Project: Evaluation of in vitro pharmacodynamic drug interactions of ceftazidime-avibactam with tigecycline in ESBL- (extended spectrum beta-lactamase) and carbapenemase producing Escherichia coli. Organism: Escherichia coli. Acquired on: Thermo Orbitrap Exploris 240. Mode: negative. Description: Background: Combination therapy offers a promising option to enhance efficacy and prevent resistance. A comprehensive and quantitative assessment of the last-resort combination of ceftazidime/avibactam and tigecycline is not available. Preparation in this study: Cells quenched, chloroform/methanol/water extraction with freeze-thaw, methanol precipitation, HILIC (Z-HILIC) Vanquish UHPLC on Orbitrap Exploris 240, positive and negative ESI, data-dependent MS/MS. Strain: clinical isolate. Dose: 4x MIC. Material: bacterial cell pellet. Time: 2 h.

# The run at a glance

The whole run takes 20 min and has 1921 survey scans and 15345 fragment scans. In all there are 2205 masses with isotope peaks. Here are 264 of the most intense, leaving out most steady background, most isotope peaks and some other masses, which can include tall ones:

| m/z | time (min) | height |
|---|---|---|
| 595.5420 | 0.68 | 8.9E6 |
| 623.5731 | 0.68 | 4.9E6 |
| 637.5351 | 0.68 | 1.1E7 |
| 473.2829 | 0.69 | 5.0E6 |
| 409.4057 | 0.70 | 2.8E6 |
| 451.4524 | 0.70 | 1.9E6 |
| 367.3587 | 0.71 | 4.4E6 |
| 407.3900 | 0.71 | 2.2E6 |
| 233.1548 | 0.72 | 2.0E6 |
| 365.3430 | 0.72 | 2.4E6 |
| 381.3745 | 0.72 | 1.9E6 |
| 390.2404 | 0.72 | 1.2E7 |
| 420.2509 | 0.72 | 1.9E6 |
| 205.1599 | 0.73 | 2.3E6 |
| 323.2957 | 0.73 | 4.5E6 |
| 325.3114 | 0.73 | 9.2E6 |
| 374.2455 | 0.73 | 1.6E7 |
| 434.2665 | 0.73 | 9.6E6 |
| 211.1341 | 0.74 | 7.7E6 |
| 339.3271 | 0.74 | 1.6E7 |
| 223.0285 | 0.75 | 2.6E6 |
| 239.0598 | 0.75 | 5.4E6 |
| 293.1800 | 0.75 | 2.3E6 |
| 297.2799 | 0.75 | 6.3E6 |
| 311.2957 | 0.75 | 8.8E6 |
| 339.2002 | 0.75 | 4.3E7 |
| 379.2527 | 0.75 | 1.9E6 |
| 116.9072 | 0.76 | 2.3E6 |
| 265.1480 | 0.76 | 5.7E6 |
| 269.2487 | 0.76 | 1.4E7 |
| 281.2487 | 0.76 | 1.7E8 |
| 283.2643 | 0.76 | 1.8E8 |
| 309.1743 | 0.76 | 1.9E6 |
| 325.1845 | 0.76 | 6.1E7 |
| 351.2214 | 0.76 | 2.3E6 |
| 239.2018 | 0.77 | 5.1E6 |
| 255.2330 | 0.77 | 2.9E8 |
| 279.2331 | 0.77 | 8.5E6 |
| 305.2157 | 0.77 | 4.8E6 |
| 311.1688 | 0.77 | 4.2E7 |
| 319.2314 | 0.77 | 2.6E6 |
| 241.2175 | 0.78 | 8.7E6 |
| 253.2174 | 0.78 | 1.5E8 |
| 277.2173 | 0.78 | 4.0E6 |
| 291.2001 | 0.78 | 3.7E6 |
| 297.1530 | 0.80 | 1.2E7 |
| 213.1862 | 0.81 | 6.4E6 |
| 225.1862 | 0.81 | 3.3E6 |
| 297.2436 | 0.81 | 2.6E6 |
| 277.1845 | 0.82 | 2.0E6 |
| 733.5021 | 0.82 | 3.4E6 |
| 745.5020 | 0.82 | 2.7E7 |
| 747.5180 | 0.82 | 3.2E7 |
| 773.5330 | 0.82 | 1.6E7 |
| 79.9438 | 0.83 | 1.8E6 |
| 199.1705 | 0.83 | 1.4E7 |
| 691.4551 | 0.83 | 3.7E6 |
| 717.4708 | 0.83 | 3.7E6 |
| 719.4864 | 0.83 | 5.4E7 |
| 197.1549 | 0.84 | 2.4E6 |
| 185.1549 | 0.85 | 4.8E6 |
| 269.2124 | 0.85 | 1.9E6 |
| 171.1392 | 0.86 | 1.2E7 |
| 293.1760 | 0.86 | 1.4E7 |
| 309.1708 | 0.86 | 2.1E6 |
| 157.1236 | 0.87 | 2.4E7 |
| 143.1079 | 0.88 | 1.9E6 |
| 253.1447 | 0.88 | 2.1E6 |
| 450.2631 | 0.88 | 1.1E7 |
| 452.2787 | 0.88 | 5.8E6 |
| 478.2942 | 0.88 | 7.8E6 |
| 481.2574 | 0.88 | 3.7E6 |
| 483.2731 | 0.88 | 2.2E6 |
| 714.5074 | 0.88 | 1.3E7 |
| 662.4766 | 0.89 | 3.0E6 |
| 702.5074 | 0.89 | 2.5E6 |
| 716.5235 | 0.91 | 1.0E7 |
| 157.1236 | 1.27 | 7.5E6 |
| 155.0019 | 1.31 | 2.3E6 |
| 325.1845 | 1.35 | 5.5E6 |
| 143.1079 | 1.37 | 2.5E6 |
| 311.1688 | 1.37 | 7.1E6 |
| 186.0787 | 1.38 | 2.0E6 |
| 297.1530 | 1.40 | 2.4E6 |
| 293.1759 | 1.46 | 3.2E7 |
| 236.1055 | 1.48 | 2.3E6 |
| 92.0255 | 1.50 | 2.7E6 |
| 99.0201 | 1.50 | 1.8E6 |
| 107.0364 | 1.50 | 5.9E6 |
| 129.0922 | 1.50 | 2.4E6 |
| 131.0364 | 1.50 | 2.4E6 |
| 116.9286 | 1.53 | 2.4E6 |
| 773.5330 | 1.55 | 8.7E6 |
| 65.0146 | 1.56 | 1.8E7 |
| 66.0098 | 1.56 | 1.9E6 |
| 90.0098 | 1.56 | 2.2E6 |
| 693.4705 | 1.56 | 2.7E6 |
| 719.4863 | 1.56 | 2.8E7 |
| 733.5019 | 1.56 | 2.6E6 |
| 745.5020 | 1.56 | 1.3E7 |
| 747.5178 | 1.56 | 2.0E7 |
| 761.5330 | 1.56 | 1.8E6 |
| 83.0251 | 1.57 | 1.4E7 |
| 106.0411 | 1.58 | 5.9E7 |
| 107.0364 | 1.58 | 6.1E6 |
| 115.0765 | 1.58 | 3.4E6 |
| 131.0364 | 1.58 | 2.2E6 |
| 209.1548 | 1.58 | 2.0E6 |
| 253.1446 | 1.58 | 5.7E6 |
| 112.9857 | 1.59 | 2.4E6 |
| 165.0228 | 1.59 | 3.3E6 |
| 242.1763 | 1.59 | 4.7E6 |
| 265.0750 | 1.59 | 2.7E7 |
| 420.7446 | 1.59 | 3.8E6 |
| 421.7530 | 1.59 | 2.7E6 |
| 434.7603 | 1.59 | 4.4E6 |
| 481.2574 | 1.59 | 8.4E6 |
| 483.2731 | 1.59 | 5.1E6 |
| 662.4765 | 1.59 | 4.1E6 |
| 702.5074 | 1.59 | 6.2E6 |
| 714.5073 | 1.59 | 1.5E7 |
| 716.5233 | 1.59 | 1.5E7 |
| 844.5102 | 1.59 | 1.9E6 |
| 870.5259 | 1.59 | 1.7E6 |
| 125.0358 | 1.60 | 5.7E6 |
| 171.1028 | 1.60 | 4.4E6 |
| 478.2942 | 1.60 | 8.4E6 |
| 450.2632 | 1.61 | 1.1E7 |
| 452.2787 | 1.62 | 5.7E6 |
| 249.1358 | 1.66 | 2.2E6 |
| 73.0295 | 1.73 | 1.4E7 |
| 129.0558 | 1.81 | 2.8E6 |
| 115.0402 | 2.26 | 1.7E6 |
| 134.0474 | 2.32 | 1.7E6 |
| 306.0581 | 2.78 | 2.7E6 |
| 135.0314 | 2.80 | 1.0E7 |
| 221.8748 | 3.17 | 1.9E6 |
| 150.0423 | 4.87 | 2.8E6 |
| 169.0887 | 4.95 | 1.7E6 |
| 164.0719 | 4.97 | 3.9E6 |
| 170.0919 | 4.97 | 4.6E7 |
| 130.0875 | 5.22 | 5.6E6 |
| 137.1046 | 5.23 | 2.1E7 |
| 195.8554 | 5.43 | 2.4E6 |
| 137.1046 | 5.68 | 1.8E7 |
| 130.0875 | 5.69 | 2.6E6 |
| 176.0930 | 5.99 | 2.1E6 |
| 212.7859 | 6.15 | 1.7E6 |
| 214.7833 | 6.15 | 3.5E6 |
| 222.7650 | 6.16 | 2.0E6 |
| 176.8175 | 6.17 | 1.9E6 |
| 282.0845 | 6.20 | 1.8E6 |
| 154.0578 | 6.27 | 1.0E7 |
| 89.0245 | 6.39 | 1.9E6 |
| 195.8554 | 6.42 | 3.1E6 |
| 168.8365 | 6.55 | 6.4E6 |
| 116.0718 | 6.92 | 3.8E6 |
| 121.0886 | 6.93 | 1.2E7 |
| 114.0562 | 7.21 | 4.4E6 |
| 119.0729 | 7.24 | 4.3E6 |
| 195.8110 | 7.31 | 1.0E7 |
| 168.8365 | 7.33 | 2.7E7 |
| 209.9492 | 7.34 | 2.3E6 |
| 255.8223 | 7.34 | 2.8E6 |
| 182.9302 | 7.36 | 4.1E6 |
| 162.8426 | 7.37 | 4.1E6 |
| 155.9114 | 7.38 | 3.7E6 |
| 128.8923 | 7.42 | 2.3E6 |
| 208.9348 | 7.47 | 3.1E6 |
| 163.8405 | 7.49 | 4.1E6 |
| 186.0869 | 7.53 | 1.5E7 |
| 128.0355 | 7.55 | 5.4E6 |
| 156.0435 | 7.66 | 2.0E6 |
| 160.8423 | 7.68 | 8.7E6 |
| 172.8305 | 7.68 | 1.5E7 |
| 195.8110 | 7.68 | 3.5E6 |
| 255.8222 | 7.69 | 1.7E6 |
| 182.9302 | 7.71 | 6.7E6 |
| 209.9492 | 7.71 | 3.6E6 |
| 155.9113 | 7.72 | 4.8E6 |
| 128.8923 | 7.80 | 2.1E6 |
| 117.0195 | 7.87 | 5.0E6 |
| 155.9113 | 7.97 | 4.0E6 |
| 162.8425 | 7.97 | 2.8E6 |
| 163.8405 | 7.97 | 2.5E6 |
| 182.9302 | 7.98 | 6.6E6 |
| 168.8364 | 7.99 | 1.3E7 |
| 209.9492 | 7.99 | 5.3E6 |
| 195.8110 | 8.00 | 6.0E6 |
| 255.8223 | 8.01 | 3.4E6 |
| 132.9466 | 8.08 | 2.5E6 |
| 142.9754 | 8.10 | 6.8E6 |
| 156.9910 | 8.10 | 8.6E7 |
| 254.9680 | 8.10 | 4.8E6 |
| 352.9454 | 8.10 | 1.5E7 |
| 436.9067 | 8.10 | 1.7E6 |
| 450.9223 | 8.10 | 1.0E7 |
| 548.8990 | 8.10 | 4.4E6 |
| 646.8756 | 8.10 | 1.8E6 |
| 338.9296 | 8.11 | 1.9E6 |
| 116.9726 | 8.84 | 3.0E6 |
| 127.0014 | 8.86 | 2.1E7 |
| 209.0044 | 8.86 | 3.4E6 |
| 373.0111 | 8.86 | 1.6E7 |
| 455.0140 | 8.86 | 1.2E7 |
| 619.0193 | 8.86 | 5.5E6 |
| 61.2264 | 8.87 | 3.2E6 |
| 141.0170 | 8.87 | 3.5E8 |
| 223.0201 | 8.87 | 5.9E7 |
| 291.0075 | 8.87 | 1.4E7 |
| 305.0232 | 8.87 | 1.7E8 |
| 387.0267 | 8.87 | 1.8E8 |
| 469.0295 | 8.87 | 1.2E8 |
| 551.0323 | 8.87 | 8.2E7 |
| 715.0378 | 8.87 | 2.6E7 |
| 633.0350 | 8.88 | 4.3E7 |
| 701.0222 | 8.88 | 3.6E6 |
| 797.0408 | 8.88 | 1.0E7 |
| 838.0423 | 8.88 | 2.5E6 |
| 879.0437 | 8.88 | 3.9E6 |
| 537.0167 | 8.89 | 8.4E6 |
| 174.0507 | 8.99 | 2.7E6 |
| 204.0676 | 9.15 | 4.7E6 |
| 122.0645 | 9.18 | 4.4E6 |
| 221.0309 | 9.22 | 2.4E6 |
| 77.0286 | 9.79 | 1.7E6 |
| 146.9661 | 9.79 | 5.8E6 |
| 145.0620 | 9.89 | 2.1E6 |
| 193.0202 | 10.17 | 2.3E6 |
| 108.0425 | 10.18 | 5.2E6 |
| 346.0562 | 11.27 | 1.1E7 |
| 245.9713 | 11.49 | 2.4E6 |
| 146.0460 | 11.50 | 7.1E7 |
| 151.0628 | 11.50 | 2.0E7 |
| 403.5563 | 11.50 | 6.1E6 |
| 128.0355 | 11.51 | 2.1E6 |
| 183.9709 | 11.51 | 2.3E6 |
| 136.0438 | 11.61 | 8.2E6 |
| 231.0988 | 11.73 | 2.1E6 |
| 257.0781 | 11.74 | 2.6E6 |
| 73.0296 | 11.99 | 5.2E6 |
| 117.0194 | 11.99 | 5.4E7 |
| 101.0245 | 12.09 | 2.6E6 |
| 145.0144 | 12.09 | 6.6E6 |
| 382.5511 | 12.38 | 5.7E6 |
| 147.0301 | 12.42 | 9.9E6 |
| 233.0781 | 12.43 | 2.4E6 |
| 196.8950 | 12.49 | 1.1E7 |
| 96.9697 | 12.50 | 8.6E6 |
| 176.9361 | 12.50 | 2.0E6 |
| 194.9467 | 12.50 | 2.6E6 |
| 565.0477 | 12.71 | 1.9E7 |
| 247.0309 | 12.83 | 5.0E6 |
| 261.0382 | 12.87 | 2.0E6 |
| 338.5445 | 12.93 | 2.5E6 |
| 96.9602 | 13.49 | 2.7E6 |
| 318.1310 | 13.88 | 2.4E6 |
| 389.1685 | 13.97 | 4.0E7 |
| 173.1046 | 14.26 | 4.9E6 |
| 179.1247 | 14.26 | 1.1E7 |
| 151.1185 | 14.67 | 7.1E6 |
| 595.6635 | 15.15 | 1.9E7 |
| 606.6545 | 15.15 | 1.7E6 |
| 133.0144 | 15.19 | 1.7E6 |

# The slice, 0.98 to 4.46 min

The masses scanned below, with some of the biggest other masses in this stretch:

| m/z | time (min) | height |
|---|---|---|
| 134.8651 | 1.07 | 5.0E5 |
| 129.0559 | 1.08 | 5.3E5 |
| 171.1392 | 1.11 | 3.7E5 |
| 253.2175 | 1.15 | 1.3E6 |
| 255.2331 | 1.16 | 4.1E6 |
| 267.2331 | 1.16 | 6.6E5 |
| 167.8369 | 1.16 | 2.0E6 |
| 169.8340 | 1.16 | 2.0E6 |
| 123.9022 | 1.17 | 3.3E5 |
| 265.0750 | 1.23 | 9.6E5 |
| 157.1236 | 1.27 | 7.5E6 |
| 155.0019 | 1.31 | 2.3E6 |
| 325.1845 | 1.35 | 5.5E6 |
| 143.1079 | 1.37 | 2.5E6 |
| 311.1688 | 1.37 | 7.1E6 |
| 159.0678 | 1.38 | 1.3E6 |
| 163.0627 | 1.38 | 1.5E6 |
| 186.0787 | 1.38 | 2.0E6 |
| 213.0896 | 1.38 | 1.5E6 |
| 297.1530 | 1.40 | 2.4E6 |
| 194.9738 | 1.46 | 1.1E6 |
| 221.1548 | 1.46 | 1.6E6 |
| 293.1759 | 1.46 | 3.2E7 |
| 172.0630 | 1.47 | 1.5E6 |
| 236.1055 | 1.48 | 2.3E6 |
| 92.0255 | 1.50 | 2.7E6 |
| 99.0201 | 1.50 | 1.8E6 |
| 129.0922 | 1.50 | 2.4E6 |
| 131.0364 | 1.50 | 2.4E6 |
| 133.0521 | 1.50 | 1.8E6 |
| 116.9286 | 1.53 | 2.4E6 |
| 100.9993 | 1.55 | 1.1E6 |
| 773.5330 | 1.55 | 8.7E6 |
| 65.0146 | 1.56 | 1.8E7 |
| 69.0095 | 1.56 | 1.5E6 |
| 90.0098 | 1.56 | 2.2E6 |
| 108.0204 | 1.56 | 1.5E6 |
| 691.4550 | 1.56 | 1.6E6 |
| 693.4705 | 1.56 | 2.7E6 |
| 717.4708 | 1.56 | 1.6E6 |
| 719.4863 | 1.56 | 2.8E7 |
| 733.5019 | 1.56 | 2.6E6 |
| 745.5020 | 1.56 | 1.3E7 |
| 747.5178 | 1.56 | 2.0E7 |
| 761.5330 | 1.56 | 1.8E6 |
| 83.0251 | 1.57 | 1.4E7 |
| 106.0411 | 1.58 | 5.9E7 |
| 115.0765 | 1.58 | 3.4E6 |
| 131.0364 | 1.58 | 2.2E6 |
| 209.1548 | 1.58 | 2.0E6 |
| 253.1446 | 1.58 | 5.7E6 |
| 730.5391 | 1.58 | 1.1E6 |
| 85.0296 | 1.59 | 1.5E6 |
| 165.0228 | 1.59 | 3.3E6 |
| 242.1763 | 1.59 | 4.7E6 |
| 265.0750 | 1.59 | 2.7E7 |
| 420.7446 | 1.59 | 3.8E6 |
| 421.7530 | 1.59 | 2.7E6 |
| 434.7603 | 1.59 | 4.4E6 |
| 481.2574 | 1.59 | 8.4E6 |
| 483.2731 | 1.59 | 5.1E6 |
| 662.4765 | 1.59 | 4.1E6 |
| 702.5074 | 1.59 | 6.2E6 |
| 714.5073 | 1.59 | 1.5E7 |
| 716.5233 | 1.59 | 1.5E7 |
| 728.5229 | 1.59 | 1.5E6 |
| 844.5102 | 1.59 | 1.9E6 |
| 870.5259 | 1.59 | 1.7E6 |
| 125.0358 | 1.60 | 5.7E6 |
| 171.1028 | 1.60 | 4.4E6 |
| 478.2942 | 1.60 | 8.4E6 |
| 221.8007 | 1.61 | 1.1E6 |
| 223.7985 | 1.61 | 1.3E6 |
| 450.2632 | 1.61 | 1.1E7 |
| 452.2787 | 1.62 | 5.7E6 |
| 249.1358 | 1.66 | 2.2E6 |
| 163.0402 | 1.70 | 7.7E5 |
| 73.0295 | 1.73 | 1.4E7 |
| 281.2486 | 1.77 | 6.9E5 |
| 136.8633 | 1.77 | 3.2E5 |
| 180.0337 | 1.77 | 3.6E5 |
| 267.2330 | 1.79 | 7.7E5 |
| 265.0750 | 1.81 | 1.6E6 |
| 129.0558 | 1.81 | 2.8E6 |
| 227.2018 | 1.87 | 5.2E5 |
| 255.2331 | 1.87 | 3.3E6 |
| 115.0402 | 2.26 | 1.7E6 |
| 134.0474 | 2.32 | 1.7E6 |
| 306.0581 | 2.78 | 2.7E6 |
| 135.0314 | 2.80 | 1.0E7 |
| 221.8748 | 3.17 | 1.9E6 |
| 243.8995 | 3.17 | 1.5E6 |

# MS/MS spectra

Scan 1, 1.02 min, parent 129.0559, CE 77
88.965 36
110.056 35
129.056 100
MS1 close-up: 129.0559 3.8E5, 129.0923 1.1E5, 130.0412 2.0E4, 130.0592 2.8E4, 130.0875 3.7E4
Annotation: Composition C6H9O3-; not identified further. A better scan would help confirm this.

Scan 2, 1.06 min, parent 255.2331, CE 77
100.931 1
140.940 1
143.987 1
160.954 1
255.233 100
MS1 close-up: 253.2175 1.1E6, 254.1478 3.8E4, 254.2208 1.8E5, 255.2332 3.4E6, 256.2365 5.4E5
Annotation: Composition C16H31O2-; not identified further. May be an in-source fragment.

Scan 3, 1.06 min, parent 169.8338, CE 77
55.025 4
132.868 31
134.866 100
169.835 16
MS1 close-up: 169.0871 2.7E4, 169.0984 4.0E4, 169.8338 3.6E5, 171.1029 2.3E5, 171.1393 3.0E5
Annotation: Reads as inorganic or metal-containing ion. A better scan would help confirm this. Estimated probability 0.78.

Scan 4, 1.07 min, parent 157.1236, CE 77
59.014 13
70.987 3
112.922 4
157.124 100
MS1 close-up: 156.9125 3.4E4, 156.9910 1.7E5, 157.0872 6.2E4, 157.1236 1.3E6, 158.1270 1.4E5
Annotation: Likely formula C9H18O2 ([M-H]-, ion C9H17O2-). Estimated probability 0.88.
Ranked candidates for C9H18O2 [M-H]-: Heptyl acetate, CCCCCCCOC(C)=O (28%) | none of these (72%)
Annotated peaks: 59.014 = C2H3O2- | 157.124 = precursor

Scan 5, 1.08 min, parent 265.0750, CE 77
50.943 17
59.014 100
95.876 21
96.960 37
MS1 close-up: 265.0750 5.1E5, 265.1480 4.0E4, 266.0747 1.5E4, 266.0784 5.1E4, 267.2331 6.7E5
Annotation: Ion formula probably C10H17O6S-. Estimated probability 0.71.
Annotated peaks: 59.014 = C2H3O2- | 96.960 = HO4S-

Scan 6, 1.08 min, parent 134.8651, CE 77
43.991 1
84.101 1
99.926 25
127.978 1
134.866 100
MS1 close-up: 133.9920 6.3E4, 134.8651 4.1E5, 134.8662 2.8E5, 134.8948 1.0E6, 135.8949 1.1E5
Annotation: Reads as inorganic or metal-containing ion. Estimated probability 0.65. The spectrum may be mixed.

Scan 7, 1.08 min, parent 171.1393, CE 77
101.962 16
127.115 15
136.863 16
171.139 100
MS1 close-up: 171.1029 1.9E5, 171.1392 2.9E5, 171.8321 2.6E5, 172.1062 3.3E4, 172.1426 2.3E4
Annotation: Ion formula probably C10H19O2-.

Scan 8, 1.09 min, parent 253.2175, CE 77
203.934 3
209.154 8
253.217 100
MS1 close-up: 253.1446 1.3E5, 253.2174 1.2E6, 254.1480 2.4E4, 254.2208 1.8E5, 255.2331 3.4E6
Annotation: Likely formula C16H30O2 ([M-H]-, ion C16H29O2-). A better scan would help confirm this. Estimated probability 0.73.
Annotated peaks: 209.154 = C13H21O2- | 253.217 = precursor

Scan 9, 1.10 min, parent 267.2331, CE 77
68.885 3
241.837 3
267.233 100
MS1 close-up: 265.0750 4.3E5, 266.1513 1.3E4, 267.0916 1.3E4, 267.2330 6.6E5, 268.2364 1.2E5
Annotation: Composition C17H31O2-; not identified further. A better scan would help confirm this.

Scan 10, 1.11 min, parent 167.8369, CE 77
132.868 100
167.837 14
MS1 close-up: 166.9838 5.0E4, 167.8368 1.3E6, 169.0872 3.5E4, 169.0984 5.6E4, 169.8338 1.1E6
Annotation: Reads as inorganic or metal-containing ion. Estimated probability 0.65.

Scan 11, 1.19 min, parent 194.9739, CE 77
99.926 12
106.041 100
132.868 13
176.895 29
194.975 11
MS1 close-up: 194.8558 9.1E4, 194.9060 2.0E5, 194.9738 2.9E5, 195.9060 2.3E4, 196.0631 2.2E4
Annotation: Reads as inorganic or metal-containing ion. A better scan would help confirm this. Estimated probability 0.78. The spectrum may be mixed.

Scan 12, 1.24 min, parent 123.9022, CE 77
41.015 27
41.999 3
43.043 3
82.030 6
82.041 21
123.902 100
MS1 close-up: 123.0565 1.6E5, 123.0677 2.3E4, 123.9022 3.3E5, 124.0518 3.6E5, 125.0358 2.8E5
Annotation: No confident match or formula. The spectrum may be mixed.

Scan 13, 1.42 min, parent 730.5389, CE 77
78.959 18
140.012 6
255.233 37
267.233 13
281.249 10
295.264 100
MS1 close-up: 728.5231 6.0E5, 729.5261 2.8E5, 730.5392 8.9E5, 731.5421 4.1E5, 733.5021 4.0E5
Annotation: Level 3: PE 16:0_19:1 | C40H78NO8P | [M-H]-.
Annotated peaks: 78.959 = O3P- | 140.012 = C2H7NO4P- | 255.233 = C16H31O2- | 267.233 = C17H31O2- | 281.249 = C18H33O2- | 295.264 = C19H35O2-

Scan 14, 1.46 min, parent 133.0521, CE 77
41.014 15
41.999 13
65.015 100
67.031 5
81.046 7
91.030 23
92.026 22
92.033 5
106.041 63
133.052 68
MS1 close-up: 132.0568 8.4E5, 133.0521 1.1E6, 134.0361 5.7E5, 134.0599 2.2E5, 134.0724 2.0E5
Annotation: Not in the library, but it fragments like Adenine (Nc1ncnc2[nH]cnc12) offset by -0.9952 = +CH -N. So [M-H]- of C6H6N4. The formula is firmer than the structure.
Annotated peaks: 65.015 = C3HN2- | 67.031 = C3H3N2- | 91.030 = C5H3N2- | 92.026 = C4H2N3- | 106.041 = C5H4N3- | 133.052 = precursor

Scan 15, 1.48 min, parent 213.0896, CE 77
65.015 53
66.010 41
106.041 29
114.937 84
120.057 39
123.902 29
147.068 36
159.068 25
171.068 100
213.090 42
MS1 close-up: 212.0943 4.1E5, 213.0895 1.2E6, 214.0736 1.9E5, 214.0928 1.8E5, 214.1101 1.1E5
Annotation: Likely formula C10H10N6 ([M-H]-, ion C10H9N6-). Estimated probability 0.90.
Annotated peaks: 65.015 = C3HN2- | 106.041 = C5H4N3- | 120.057 = C6H6N3- | 147.068 = C7H7N4- | 159.068 = C8H7N4- | 171.068 = C9H7N4- | 213.090 = precursor

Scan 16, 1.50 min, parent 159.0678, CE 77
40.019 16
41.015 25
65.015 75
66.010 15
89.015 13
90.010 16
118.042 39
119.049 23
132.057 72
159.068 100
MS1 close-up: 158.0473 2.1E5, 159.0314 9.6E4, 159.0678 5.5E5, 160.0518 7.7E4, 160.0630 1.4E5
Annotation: Composition C8H7N4-; not identified further. Estimated probability 1.00.
Annotated peaks: 40.019 = C2H2N- | 65.015 = C3HN2- | 90.010 = C4N3- | 118.042 = C6H4N3- | 119.049 = C6H5N3-• | 132.057 = C7H6N3- | 159.068 = precursor

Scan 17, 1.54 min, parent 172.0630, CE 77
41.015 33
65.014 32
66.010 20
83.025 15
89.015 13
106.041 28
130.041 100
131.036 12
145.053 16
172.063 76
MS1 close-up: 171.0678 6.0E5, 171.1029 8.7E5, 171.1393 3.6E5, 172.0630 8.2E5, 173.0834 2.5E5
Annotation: Composition C8H6N5-; not identified further. Estimated probability 1.00.
Annotated peaks: 65.014 = C3HN2- | 106.041 = C5H4N3- | 130.041 = C7H4N3- | 145.053 = C7H5N4- | 172.063 = precursor

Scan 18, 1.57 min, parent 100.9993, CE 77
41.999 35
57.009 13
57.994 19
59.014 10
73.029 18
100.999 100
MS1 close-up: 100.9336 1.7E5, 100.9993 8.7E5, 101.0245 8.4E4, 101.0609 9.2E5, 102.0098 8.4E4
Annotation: Composition C2HN2O3-; not identified further. Estimated probability 0.93.
Ranked candidates for C2H2N2O3 [M-H]-: 1,2,4-oxadiazolidine-3,5-dione, O=c1[nH]oc(=O)[nH]1 (26%) | none of these (74%)
Annotated peaks: 41.999 = CNO- | 57.994 = CNO2- | 100.999 = precursor

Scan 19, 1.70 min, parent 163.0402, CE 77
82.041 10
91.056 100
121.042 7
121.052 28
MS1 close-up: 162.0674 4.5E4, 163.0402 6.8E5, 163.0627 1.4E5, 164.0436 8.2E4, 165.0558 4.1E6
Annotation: Likely formula C9H8O3 ([M-H]-, ion C9H7O3-). Estimated probability 0.96.
Ranked candidates for C9H8O3 [M-H]-: Phenylpyruvic acid, O=C(O)C(=O)Cc1ccccc1 (16%) | none of these (84%)
Annotated peaks: 91.056 = C7H7-

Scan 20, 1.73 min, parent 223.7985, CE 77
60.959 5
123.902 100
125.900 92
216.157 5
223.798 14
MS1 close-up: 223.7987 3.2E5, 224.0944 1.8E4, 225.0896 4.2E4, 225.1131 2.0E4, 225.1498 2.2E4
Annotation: Reads as inorganic or metal-containing ion. Estimated probability 0.80.

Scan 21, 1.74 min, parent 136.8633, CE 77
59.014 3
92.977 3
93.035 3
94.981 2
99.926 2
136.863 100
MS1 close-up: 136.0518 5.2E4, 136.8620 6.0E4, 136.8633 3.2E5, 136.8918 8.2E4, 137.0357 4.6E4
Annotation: Reads as inorganic or metal-containing ion. A better scan would help confirm this. Estimated probability 0.78.

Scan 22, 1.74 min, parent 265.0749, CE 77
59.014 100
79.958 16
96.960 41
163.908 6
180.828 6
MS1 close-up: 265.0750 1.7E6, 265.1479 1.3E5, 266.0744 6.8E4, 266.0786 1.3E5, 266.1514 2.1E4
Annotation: Ion formula probably C10H17O6S-. A better scan would help confirm this. Estimated probability 0.89.
Annotated peaks: 59.014 = C2H3O2- | 96.960 = HO4S-

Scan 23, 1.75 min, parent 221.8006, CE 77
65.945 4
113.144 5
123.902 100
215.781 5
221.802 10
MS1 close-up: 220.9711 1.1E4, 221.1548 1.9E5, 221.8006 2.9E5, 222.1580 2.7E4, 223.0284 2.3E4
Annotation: Reads as inorganic or metal-containing ion. Estimated probability 0.65.

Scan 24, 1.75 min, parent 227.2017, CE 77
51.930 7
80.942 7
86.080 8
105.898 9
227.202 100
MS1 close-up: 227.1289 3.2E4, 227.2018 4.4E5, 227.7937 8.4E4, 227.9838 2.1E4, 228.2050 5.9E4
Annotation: Composition C14H27O2-; not identified further. May be an in-source fragment.

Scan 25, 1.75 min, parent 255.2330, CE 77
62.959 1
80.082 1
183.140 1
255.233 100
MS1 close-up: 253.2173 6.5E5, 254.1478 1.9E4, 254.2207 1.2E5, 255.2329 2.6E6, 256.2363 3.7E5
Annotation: Composition C16H31O2-; not identified further. May be an in-source fragment.

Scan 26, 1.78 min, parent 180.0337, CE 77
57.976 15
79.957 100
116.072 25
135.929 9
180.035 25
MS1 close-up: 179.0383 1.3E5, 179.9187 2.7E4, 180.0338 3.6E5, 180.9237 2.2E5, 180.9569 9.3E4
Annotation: Likely formula C5H11NO4S ([M-H]-, ion C5H10NO4S-). Estimated probability 0.98.
Ranked candidates for C5H11NO4S [M-H]-: diethylamino(oxo)methanesulfonic acid, CCN(CC)C(=O)S(=O)(=O)O (16%) | CC(C)C(N)C(=O)S(=O)(=O)O (in silico) (8%) | Acamprosate, CC(=O)NCCCS(=O)(=O)O (7%) | none of these (69%)
Annotated peaks: 57.976 = CNS- | 116.072 = C5H10NO2- | 180.035 = precursor

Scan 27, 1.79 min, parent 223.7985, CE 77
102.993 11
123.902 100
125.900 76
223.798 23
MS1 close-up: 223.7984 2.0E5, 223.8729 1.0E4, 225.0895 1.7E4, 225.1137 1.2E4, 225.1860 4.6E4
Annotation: Reads as inorganic or metal-containing ion. A better scan would help confirm this. Estimated probability 0.78.

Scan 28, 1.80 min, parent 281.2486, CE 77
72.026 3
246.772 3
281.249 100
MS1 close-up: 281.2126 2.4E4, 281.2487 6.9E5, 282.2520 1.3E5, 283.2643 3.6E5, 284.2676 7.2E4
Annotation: Composition C18H33O2-; not identified further. A better scan would help confirm this.

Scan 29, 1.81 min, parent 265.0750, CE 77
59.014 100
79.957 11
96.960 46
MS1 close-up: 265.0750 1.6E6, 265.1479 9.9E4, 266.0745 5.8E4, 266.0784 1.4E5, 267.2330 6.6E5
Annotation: Likely formula C10H18O6S ([M-H]-, ion C10H17O6S-). A better scan would help confirm this. Estimated probability 0.79.
Annotated peaks: 59.014 = C2H3O2- | 96.960 = HO4S-

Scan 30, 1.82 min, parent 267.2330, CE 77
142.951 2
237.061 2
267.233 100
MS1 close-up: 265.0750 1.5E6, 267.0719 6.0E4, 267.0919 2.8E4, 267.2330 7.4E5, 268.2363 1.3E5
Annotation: Ion formula probably C17H31O2-. A better scan would help confirm this.

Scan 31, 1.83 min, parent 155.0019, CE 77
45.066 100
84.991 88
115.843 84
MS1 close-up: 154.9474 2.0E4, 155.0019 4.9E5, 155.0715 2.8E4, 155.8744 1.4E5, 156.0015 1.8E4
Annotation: Ion formula probably C3H7O5S-. A better scan would help confirm this. Much of the strong signal is not assigned to this ion.

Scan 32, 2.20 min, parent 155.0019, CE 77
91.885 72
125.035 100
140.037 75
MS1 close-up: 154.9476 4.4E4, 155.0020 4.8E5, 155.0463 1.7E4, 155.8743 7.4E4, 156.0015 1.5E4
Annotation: Ion formula probably C3H7O5S-. A better scan would help confirm this. Much of the strong signal is not assigned to this ion.

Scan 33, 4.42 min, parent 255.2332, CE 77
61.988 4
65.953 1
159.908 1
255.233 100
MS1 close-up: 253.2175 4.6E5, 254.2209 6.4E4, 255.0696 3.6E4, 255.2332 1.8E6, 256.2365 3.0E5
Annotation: Composition C16H31O2-; not identified further.

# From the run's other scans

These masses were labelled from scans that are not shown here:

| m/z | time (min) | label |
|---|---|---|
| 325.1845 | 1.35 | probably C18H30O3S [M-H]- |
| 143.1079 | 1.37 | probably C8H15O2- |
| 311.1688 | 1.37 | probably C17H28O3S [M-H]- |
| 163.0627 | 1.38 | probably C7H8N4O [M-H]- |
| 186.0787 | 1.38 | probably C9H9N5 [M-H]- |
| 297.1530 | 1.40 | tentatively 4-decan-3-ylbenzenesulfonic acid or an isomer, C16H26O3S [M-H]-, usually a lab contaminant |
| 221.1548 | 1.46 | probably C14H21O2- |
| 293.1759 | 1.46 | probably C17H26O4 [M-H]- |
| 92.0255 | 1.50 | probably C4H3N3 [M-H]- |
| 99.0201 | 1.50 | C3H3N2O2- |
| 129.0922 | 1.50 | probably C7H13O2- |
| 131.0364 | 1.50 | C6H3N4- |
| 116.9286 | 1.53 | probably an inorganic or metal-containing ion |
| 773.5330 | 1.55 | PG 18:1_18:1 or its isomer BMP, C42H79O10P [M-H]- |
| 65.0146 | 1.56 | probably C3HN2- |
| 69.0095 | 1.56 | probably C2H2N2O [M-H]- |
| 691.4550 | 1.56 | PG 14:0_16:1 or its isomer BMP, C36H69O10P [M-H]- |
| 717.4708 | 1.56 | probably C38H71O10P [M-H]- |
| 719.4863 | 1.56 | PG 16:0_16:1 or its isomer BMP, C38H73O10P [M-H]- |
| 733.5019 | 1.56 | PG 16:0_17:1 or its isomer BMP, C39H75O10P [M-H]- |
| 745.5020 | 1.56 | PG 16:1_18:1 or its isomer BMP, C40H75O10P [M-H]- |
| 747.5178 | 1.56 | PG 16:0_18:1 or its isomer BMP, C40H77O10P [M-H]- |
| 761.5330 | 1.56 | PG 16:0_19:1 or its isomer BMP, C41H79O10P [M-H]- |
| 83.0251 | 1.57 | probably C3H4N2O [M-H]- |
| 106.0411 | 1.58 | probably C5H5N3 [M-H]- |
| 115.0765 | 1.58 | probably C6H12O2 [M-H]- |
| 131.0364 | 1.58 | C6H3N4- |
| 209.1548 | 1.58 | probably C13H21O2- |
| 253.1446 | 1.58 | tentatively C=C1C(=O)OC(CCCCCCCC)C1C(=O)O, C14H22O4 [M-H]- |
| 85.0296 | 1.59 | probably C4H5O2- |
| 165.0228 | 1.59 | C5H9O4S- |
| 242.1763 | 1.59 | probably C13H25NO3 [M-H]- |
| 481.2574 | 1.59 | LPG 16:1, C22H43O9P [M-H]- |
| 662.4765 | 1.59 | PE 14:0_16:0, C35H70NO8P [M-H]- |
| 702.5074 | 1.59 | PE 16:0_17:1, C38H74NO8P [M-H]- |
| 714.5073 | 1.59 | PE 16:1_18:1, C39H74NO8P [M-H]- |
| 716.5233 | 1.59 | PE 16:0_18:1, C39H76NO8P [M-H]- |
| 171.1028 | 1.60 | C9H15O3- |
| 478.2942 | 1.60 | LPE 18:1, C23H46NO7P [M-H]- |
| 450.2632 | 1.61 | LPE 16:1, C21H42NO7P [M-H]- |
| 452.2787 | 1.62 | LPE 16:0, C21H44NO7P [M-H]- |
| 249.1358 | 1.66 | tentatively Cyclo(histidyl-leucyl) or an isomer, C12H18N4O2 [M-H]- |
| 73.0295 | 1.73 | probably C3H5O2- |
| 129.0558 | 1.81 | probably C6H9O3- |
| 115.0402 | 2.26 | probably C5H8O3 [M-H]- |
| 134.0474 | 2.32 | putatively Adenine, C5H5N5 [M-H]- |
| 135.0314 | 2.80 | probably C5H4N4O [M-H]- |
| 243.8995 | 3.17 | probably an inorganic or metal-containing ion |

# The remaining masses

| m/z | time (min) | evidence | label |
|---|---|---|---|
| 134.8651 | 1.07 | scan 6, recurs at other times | probably an inorganic or metal-containing ion (perhaps background, or a peak's tail) |
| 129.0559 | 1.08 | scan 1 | probably C6H9O3- |
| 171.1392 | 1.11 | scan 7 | tentatively C10H19O2- |
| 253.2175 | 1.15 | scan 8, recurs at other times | probably C16H30O2 [M-H]- (perhaps background, or a peak's tail) |
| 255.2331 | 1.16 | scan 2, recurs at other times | probably C16H31O2- (perhaps background, or a peak's tail) |
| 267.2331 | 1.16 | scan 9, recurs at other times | probably C17H31O2- (perhaps background, or a peak's tail) |
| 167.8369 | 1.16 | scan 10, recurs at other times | probably an inorganic or metal-containing ion (perhaps background, or a peak's tail) |
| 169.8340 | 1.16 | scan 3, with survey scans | probably an isotope peak of 167.8369 |
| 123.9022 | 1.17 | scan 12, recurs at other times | not assigned (perhaps background, or a peak's tail) |
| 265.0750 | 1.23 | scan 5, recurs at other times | tentatively C10H17O6S- (perhaps background, or a peak's tail) |
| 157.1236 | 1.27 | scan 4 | probably C9H18O2 [M-H]- |
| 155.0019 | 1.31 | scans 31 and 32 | tentatively C3H7O5S- (the spectrum may be mixed) |
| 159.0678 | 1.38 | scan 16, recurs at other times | C8H7N4- (perhaps background, or a peak's tail) |
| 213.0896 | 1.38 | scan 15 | probably C10H10N6 [M-H]- |
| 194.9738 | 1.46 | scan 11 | probably an inorganic or metal-containing ion |
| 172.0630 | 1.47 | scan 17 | C8H6N5- |
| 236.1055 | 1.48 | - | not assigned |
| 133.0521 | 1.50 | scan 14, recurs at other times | probably C6H6N4 [M-H]- (perhaps background, or a peak's tail) |
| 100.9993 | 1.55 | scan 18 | C2HN2O3- |
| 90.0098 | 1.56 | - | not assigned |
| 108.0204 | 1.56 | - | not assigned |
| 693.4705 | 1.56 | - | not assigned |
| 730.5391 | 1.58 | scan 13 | PE 16:0_19:1, C40H78NO8P [M-H]- |
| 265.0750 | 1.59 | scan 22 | tentatively C10H17O6S- |
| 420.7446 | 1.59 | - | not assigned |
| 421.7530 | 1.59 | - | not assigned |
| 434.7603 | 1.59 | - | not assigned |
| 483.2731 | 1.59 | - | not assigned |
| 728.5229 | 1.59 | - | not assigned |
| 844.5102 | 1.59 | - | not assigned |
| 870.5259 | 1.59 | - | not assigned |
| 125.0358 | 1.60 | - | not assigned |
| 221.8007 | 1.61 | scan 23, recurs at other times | probably an inorganic or metal-containing ion (perhaps background, or a peak's tail) |
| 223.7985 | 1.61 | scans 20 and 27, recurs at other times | probably an inorganic or metal-containing ion (perhaps background, or a peak's tail) |
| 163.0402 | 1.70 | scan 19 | probably C9H8O3 [M-H]- |
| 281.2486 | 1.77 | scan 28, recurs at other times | probably C18H33O2- (perhaps background, or a peak's tail) |
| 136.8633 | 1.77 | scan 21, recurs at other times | probably an inorganic or metal-containing ion (perhaps background, or a peak's tail) |
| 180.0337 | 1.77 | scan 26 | probably C5H11NO4S [M-H]- |
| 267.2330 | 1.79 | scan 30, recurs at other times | tentatively C17H31O2- (perhaps background, or a peak's tail) |
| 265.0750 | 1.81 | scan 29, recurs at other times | probably C10H18O6S [M-H]- (perhaps background, or a peak's tail) |
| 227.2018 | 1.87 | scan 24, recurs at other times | probably C14H27O2- (perhaps background, or a peak's tail) |
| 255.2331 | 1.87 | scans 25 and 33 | probably C16H31O2- |
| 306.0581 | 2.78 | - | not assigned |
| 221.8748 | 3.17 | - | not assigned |